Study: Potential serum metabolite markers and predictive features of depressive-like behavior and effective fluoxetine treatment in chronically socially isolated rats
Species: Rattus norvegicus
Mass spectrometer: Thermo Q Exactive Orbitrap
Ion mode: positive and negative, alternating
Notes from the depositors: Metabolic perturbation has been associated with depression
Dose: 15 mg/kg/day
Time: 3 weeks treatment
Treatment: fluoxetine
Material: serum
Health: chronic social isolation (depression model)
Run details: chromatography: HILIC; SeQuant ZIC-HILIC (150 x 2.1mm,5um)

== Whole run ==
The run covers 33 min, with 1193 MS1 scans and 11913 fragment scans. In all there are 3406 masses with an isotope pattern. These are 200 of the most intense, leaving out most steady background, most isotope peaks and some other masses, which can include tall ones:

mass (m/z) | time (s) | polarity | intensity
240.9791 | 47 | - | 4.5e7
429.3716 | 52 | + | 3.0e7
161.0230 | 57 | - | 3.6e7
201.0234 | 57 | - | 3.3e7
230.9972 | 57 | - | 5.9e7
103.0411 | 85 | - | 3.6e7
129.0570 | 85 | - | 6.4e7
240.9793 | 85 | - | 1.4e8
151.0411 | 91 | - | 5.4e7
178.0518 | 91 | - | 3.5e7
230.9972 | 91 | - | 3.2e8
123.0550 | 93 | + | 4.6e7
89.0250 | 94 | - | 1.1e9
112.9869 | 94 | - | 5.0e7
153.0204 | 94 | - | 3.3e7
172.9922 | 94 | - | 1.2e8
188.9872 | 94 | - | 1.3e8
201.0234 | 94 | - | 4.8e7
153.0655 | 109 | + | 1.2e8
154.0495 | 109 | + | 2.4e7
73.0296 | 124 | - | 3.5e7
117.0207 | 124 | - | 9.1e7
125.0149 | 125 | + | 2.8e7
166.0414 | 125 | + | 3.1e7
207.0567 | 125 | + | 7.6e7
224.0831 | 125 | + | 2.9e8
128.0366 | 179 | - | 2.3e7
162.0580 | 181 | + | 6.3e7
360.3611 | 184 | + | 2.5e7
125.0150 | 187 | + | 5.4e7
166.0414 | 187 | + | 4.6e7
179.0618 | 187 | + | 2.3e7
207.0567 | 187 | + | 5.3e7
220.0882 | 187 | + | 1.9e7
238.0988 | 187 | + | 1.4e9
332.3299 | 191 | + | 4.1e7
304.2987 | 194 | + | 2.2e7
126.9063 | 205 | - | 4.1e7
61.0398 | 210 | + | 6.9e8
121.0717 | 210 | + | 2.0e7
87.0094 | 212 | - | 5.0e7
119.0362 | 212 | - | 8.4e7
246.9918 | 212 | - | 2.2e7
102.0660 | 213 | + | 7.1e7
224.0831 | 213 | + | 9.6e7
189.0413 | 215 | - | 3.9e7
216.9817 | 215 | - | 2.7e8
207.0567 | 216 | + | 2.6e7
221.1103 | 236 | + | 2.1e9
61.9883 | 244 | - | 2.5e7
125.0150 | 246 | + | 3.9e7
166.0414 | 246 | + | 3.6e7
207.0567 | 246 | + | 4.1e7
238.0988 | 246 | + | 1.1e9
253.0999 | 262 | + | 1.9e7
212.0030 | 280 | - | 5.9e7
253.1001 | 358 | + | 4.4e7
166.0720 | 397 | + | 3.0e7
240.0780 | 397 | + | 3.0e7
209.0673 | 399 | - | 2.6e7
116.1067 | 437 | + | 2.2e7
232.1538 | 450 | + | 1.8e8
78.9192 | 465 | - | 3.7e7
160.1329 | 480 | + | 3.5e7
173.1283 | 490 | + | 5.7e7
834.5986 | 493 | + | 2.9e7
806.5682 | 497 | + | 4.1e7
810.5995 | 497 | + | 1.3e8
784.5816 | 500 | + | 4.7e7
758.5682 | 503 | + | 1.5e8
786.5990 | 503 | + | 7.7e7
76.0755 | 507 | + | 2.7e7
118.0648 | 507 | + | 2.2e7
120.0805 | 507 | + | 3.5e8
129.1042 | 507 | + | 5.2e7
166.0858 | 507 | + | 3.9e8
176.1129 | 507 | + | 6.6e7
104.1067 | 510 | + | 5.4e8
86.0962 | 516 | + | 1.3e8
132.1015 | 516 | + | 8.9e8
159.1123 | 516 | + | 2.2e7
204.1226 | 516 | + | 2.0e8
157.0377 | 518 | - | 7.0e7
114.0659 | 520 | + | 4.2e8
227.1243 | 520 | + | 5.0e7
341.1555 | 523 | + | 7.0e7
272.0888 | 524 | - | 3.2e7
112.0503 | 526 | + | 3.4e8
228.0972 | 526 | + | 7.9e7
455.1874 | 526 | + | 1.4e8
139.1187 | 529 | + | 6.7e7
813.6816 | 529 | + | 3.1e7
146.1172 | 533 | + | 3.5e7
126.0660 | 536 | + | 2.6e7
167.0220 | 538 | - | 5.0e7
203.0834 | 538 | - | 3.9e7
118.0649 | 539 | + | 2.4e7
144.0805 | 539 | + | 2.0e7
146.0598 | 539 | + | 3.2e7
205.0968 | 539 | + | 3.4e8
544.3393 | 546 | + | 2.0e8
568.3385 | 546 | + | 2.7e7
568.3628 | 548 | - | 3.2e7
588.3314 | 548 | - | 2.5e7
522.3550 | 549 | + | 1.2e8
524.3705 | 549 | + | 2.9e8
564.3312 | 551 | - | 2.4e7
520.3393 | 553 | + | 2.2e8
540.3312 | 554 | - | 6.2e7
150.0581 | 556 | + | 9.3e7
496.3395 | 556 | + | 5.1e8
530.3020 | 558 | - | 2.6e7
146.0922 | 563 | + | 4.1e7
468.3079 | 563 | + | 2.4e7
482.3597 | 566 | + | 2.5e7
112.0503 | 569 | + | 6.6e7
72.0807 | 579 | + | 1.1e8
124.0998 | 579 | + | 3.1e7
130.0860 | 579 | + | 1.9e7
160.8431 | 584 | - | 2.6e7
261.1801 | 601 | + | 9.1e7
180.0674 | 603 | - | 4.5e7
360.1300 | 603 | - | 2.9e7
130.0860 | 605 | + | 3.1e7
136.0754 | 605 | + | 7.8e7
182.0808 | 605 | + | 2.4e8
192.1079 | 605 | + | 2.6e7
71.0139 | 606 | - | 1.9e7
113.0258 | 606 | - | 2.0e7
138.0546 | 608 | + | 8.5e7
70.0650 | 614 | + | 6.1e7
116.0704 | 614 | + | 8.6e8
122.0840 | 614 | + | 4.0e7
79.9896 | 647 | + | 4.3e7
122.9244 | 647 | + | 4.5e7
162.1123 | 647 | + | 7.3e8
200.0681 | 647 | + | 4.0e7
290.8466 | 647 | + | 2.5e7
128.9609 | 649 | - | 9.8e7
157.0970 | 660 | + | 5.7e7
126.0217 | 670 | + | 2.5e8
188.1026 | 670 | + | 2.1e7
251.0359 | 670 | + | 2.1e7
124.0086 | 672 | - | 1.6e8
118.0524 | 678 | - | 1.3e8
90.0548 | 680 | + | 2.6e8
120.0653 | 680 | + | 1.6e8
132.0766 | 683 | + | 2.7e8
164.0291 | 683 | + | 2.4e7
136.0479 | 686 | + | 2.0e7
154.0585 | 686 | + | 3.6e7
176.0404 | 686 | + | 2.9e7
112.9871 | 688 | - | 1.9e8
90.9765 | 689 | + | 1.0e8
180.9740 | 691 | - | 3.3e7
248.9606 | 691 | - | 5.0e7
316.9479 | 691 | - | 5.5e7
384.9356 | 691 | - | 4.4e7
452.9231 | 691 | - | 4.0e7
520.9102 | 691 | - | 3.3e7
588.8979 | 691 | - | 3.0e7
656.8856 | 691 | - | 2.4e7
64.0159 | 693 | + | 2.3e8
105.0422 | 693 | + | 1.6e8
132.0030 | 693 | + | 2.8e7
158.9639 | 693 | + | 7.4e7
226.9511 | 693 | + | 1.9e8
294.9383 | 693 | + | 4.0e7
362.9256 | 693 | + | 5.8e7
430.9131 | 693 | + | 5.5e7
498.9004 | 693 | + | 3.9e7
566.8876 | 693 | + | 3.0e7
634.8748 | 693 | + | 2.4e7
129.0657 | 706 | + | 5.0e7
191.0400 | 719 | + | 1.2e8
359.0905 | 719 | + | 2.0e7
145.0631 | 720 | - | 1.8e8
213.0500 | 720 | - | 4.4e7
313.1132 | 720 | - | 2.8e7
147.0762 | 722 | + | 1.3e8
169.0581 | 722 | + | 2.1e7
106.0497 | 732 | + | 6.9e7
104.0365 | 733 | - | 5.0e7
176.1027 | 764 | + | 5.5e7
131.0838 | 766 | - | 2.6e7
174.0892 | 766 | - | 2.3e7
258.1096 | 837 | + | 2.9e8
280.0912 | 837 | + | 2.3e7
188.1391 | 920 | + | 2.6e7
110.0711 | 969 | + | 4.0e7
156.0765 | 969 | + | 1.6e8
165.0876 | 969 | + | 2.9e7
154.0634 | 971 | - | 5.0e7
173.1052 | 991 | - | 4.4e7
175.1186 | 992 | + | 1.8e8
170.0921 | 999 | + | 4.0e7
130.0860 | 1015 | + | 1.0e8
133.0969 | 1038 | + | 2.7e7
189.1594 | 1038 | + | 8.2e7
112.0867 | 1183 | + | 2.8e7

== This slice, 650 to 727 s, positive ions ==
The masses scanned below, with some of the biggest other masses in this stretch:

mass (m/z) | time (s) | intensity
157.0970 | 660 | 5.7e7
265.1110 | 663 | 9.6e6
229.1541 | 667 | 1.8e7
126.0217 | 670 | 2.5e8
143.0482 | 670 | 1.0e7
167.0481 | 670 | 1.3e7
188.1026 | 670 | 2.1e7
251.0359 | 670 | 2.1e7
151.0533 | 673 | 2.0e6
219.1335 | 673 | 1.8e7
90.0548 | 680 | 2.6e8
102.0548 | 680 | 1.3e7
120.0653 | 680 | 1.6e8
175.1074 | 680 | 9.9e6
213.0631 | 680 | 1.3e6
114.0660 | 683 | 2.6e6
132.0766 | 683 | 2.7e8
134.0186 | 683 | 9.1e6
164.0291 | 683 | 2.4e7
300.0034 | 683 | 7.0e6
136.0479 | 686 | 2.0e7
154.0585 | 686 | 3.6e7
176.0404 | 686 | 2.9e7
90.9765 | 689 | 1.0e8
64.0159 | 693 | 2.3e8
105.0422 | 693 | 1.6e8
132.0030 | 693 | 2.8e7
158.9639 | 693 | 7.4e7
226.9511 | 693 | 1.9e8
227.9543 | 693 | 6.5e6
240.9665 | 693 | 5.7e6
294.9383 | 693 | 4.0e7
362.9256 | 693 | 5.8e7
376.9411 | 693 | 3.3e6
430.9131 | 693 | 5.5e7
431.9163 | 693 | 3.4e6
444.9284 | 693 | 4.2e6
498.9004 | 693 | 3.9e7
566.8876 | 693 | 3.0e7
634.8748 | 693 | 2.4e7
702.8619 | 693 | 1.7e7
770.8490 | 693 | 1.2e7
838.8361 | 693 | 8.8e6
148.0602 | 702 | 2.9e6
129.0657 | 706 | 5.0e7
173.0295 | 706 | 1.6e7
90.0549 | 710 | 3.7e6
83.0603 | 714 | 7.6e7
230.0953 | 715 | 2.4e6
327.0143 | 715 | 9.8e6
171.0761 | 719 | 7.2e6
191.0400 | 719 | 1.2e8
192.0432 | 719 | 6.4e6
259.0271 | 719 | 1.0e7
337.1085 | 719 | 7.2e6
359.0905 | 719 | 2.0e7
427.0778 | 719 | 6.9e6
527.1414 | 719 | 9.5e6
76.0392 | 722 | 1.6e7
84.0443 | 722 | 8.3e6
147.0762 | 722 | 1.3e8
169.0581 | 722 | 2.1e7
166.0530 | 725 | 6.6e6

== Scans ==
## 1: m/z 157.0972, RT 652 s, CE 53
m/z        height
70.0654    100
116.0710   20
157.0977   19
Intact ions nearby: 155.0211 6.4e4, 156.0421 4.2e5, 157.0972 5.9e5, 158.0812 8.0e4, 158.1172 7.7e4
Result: C7H13N2O2+; most likely C7H12N2O2 as [M+H]+. No structure assigned. Confidence 0.73.
Peaks: 70.0654 C4H8N+ (loss of C3H5NO2); 116.0710 C5H10NO2+ (loss of C2H3N); 157.0977 C7H13N2O2+ precursor

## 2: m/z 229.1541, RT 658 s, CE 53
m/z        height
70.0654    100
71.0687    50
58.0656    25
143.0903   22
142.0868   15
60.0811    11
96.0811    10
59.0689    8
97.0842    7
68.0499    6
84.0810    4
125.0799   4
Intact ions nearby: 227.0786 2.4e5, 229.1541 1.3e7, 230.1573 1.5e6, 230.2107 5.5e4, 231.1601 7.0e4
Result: Likely Tmap, CC(C(=O)N1CCCC1C(=O)[O-])[N+](C)(C)C (C11H21N2O3, [M]+). Confidence 0.75. Likely class: Carboxylic acids and derivatives.
Possible structures for C11H20N2O3 [M]+ (probability): Tmap, CC(C(=O)N1CCCC1C(=O)[O-])[N+](C)(C)C, p=75%; none of these, p=25%
Peaks: 58.0656 C3H8N+; 60.0811 C3H10N+ protonated trimethylamine; 68.0499 C4H6N+; 70.0654 C4H8N+ pyrrolinium (proline/pyrrolidine immonium); 84.0810 C5H10N+; 96.0811 C6H10N+; 142.0868 C7H12NO2+ (loss of C4H9NO)

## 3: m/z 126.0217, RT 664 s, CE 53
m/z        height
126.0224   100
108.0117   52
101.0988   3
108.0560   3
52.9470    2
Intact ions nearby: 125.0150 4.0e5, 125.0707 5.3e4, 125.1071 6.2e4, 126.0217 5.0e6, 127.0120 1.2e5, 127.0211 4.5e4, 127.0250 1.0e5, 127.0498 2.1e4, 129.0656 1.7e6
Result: Ion formula C2H8NO3S+; adduct and structure open. May be an in-source fragment. Confidence 1.00.
Peaks: 108.0117 C2H6NO2S+ (loss of H2O); 126.0224 C2H8NO3S+ precursor

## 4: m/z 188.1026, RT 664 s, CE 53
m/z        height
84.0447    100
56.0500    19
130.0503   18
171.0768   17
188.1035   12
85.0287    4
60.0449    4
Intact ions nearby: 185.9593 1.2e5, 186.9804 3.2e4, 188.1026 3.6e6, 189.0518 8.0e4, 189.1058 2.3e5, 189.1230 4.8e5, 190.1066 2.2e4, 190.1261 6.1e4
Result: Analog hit: Aceglutamide | CC(O)=NC(CCC(=N)O)C(=O)O | [M+H]+ | delta -0.9840 | +HN -O. 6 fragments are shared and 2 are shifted. Ion C7H14N3O3+, neutral C7H13N3O3. Reads as O replaced by NH (such as acid to amide). The formula is firmer than the structure.
Peaks: 56.0500 C3H6N+; 60.0449 C2H6NO+; 84.0447 C4H6NO+; 130.0503 C5H8NO3+ (loss of C2H6N2); 171.0768 C7H11N2O3+ (loss of NH3); 188.1035 C7H14N3O3+ precursor

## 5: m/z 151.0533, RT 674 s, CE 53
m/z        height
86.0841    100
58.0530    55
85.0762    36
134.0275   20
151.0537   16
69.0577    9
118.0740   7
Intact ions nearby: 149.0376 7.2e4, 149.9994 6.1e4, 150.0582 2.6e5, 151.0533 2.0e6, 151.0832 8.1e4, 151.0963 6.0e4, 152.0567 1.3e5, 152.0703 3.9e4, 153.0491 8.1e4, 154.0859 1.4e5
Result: C4H11N2O2S+; most likely C4H10N2O2S as [M+H]+. No structure assigned. Confidence 0.97.
Peaks: 85.0762 C4H9N2+ (loss of H2O2S); 134.0275 C4H8NO2S+ (loss of NH3); 151.0537 C4H11N2O2S+ precursor

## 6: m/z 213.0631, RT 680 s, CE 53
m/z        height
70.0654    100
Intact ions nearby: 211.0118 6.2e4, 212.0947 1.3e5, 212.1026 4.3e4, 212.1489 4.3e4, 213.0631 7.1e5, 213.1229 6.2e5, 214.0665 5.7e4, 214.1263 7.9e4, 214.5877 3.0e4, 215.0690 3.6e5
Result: C7H14KN2O3+; most likely C7H14N2O3 as [M+K]+. No structure assigned. Confidence 0.89. Likely class: Carboxylic acids and derivatives. This ion alone may not settle the call.
Peaks: 70.0654 C4H8N+

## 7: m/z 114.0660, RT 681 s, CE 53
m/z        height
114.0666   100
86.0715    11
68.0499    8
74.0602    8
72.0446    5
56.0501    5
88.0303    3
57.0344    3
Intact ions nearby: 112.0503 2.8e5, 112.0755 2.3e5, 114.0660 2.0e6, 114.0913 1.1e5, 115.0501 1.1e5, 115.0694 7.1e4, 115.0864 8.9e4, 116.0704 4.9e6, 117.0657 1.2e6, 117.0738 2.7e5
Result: C4H8N3O+; most likely C4H7N3O as [M+H]+. No structure assigned. Confidence 0.95.
Possible structures for C4H7N3O [M+H]+ (probability): Creatinine, CN1CC(=O)NC1=N, p=10%; none of these, p=90%
Peaks: 56.0501 C3H6N+ (loss of CH2N2O); 57.0344 C3H5O+ (loss of CH3N3); 72.0446 C3H6NO+ (loss of CH2N2); 74.0602 C3H8NO+ (loss of CN2); 86.0715 C3H8N3+ (loss of CO); 114.0666 C4H8N3O+ precursor

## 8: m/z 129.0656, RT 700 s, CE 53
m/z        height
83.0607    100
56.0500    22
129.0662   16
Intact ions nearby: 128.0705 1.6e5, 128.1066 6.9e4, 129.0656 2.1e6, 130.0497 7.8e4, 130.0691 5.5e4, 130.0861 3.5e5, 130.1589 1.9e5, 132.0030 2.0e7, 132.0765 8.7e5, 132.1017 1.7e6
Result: [M+H]+ of C5H8N2O2; best candidate, uncertain: 2-Amino-4-cyanobutanoic acid, N#CCCC(N)C(=O)O. Confidence 0.68.
Possible structures for C5H8N2O2 [M+H]+ (probability): 2-Amino-4-cyanobutanoic acid, N#CCCC(N)C(=O)O, p=68%; 1,2,3,4-tetrahydropyridazine-3-carboxylic acid, O=C(O)C1CC=CNN1, p=7%; 1,2,3,6-tetrahydropyrazine-2-carboxylic acid, O=C(O)C1CN=CCN1, p=7%; none of these, p=18%
Peaks: 56.0500 C3H6N+ (loss of C2H3NO2); 83.0607 C4H7N2+ (loss of CH2O2); 129.0662 C5H9N2O2+ precursor

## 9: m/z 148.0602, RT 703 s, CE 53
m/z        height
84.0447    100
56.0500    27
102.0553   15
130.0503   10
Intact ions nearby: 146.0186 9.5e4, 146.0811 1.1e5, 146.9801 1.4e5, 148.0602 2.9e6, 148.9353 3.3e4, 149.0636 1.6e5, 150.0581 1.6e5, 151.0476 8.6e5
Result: Best structure, with high confidence: glutamic acid, NC(CCC(=O)O)C(=O)O (C5H9NO4, [M+H]+). Confidence 0.92. Likely class: Carboxylic acids and derivatives.
Possible structures for C5H9NO4 [M+H]+ (probability): glutamic acid, NC(CCC(=O)O)C(=O)O, p=92%; none of these, p=8%
Peaks: 56.0500 C3H6N+ (loss of C2H4O4); 84.0447 C4H6NO+ (loss of CH2O2 + H2O); 102.0553 C4H8NO2+ (loss of CH2O2); 130.0503 C5H8NO3+ (loss of H2O)

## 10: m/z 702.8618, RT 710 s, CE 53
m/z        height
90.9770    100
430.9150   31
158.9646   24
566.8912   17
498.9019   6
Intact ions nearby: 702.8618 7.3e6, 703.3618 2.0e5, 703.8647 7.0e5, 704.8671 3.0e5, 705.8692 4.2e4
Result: Reads as salt cluster ion. Confidence 0.89.

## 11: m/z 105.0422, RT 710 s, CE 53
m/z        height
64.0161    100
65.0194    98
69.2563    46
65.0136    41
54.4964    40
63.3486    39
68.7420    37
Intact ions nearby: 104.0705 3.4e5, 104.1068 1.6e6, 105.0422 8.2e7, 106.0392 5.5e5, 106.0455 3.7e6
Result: Ion formula C4H6N2Na+; adduct and structure open. This ion alone may not settle the call. Much of the strong signal is not assigned to this ion.

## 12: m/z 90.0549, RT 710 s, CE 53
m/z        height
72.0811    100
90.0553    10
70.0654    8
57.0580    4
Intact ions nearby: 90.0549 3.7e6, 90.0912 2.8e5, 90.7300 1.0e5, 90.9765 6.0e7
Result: Ion formula C3H8NO2+; adduct and structure open. Much of the strong signal is not assigned to this ion.

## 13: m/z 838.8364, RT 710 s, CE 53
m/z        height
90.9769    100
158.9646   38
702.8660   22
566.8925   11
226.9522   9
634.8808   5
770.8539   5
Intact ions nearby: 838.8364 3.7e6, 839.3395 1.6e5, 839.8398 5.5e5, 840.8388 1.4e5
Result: Reads as salt cluster ion. Confidence 0.92.

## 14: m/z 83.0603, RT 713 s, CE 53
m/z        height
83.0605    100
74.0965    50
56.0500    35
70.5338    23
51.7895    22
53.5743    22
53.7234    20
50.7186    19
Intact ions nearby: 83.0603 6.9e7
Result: C4H7N2+; most likely C4H6N2 as [M+H]+. No structure assigned. Much of the strong signal is not assigned to this ion.

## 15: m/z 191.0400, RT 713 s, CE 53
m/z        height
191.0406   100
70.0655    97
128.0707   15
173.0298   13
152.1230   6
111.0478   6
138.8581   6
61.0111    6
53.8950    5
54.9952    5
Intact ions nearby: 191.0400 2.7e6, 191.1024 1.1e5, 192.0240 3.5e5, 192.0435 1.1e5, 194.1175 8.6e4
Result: Mass differences fit H2O to 173.0298. No formula scored well. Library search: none.

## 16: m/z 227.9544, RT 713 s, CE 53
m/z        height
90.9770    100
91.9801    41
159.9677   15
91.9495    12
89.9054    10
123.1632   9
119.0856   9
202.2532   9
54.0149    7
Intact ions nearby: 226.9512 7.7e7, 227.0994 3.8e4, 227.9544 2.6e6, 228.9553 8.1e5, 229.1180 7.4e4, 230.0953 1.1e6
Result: Reads as inorganic or metal-containing ion. Confidence 0.80.

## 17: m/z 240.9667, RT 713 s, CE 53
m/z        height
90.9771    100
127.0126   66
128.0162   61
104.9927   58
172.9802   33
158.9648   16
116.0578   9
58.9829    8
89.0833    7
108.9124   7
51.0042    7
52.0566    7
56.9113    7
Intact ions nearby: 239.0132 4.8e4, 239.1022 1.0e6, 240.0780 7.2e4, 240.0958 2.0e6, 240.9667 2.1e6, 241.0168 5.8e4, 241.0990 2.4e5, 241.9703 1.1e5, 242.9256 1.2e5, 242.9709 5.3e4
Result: Probably not a sample metabolite as such: salt cluster ion, C4H3O4F3Na3+. Confidence 0.97.

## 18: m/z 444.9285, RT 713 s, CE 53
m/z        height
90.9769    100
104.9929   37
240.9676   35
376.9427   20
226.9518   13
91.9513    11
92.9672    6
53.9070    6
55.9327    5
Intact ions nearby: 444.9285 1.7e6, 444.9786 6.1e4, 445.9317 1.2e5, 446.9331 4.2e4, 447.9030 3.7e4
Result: Reads as inorganic or metal-containing ion. Confidence 0.80.

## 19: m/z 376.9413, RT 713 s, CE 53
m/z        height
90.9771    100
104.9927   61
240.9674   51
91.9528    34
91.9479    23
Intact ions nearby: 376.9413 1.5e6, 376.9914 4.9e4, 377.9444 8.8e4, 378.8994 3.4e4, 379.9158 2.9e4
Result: [M+H]+ of C11H15Cl2O2PS3; best candidate, uncertain: Phenkapton, CCOP(=S)(OCC)SCSc1cc(Cl)ccc1Cl. Confidence 0.55.
Possible structures for C11H15Cl2O2PS3 [M+H]+ (probability): Phenkapton, CCOP(=S)(OCC)SCSc1cc(Cl)ccc1Cl, p=55%; none of these, p=45%

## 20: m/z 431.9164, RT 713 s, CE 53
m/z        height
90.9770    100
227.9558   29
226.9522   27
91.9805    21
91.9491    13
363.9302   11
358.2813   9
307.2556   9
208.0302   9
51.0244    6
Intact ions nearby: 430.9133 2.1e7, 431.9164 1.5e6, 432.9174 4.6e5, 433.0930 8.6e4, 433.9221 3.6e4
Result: Reads as inorganic or metal-containing ion. Confidence 0.80.

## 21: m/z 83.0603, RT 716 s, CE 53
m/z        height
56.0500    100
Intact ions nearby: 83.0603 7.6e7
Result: C4H7N2+; most likely C4H6N2 as [M+H]+. No structure assigned. A better scan would help confirm this. Confidence 0.71.
Possible structures for C4H6N2 [M+H]+ (probability): Fomepizole, Cc1cn[nH]c1, p=33%; 1-Methylimidazole, Cn1ccnc1, p=11%; 4-methylimidazole, Cc1cnc[nH]1, p=5%; none of these, p=51%
Peaks: 56.0500 C3H6N+ (loss of HCN)

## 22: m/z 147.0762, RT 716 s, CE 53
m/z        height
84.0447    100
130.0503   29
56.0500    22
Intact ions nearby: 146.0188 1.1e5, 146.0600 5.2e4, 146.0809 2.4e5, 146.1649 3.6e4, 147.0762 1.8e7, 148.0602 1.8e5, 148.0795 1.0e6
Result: [M+H]+, C5H10N2O3, NC(=O)CCC(N)C(=O)O, Glutamine [level 2]. Belongs to Organic acids and derivatives > Carboxylic acids and derivatives.
Peaks: 56.0500 C3H6N+ (loss of C2H5NO3); 84.0447 C4H6NO+ (loss of CH5NO2); 130.0503 C5H8NO3+ (loss of NH3)

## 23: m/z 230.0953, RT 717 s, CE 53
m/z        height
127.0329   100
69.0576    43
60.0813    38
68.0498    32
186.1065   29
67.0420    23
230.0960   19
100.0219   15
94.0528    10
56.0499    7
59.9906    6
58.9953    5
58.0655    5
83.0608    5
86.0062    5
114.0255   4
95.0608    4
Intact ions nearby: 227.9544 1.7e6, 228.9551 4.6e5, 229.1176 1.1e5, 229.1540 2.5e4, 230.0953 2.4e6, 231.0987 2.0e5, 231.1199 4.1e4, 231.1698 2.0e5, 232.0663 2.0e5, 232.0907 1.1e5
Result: [M]+ of Ergothioneine (C9H16N3O2S); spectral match. C[N+](C)(C)C(Cc1c[nH]c(=S)[nH]1)C(=O)O Regioisomers cannot be ruled out by MS2. Class: Organic acids and derivatives > Carboxylic acids and derivatives.
Peaks: 56.0499 C3H6N+; 58.0655 C3H8N+; 58.9953 C2H3S+; 59.9906 CH2NS+; 60.0813 C3H10N+ protonated trimethylamine; 68.0498 C4H6N+; 83.0608 C4H7N2+; 86.0062 C3H4NS+; 95.0608 C5H7N2+; 100.0219 C4H6NS+; 127.0329 C5H7N2S+; 186.1065 C8H16N3S+ (loss of CO2); 230.0960 C9H16N3O2S+ precursor

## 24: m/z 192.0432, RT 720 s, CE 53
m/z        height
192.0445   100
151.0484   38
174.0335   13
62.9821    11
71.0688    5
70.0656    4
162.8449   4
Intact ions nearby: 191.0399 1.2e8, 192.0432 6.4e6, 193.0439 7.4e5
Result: Mass differences fit H2O to 174.0335. No formula scored well. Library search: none.

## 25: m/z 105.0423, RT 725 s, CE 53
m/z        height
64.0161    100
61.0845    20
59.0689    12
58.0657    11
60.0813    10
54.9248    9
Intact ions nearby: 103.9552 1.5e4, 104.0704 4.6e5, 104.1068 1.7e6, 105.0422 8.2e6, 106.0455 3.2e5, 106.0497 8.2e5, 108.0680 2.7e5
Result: Ion formula C4H6N2Na+; adduct and structure open. This ion alone may not settle the call. Confidence 0.93.
Peaks: 64.0161 C2H3NNa+ (loss of C2H3N)

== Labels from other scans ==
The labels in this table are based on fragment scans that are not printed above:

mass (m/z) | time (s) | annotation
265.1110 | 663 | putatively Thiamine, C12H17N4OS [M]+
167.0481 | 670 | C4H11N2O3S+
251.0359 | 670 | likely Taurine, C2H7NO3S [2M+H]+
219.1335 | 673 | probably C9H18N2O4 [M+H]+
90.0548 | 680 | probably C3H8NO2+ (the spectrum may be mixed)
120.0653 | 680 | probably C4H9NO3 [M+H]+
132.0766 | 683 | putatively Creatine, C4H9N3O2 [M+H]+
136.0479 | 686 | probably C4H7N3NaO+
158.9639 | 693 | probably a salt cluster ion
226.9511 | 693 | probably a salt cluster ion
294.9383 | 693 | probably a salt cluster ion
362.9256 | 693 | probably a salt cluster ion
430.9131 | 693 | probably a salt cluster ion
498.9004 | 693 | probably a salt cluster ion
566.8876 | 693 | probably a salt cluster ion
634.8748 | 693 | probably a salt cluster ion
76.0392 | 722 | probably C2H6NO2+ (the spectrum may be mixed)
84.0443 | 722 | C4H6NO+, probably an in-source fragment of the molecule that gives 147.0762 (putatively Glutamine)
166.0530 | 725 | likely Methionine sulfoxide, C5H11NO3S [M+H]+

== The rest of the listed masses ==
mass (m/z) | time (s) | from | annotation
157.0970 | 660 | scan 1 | probably C7H12N2O2 [M+H]+
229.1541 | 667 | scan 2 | likely Tmap, C11H21N2O3 [M]+
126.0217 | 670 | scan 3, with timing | probably [M+H]+ of the molecule that gives 251.0359 (likely Taurine)
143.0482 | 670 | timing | probably [M+NH4]+ of the molecule that gives 251.0359 (likely Taurine)
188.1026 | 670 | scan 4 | probably C7H13N3O3 [M+H]+
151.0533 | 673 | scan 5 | probably C4H10N2O2S [M+H]+
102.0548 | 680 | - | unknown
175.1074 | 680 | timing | probably [M+H]+ of the molecule that gives 213.0631 (C7H14N2O3)
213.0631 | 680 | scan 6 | probably C7H14N2O3 [M+K]+
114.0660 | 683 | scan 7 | probably C4H7N3O [M+H]+
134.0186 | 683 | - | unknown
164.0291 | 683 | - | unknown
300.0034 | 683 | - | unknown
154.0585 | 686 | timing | probably [M+Na]+ of the molecule that gives 132.0766 (putatively Creatine)
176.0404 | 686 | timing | probably [M+2Na-H]+ of the molecule that gives 132.0766 (putatively Creatine)
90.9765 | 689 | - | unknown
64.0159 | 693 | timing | probably an in-source fragment of the molecule that gives 105.0422 (C4H6N2Na+)
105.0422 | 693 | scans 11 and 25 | probably C4H6N2Na+ (the spectrum may be mixed)
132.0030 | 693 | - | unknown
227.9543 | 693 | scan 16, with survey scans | probably an isotope peak of 226.9511
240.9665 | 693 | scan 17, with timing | probably an in-source fragment of the molecule that gives 376.9411 (tentatively Phenkapton)
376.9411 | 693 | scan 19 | tentatively Phenkapton, C11H15Cl2O2PS3 [M+H]+
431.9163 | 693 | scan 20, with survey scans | probably an isotope peak of 430.9131
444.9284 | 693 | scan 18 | probably an inorganic or metal-containing ion
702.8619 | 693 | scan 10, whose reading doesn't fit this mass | unknown
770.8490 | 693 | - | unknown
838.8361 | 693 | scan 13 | probably a salt cluster ion
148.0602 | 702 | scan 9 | glutamic acid, C5H9NO4 [M+H]+
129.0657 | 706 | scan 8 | tentatively 2-Amino-4-cyanobutanoic acid, C5H8N2O2 [M+H]+
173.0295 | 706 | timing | probably [M+2Na-H]+ of the molecule that gives 129.0657 (tentatively 2-Amino-4-cyanobutanoic acid)
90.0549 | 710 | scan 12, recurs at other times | probably C3H8NO2+ (the spectrum may be mixed) (perhaps background, or a peak's tail)
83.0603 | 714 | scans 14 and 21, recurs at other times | probably C4H6N2 [M+H]+ (the spectrum may be mixed) (perhaps background, or a peak's tail)
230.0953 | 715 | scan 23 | putatively Ergothioneine, C9H16N3O2S [M]+
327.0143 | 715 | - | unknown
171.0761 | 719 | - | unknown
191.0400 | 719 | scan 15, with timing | probably [M+2Na-H]+ of the molecule that gives 147.0762 (putatively Glutamine)
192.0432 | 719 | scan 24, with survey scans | probably an isotope peak of 191.0400
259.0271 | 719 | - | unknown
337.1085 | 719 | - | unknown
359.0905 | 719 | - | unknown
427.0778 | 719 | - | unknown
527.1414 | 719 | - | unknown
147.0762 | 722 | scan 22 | putatively Glutamine, C5H10N2O3 [M+H]+
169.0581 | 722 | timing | probably [M+Na]+ of the molecule that gives 147.0762 (putatively Glutamine)

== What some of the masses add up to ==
- At 670 s, 3 masses probably come from one molecule, likely Taurine (C2H7NO3S): 251.0359 [2M+H]+, 126.0217 [M+H]+ and 143.0482 [M+NH4]+.
- At 680 s, 2 masses probably come from one molecule, C7H14N2O3: 213.0631 [M+K]+ and 175.1074 [M+H]+.
- At 683 s, 3 masses probably come from one molecule, putatively Creatine (C4H9N3O2): 132.0766 [M+H]+, 154.0585 [M+Na]+ and 176.0404 [M+2Na-H]+.
- At 693 s, 2 masses probably come from one molecule, tentatively Phenkapton (C11H15Cl2O2PS3): 376.9411 [M+H]+ and 240.9665 fragment.
- At 706 s, 2 masses probably come from one molecule, tentatively 2-Amino-4-cyanobutanoic acid (C5H8N2O2): 129.0657 [M+H]+ and 173.0295 [M+2Na-H]+.
- At 722 s, 4 masses probably come from one molecule, putatively Glutamine (C5H10N2O3): 147.0762 [M+H]+, 169.0581 [M+Na]+, 191.0400 [M+2Na-H]+ and 84.0443 fragment.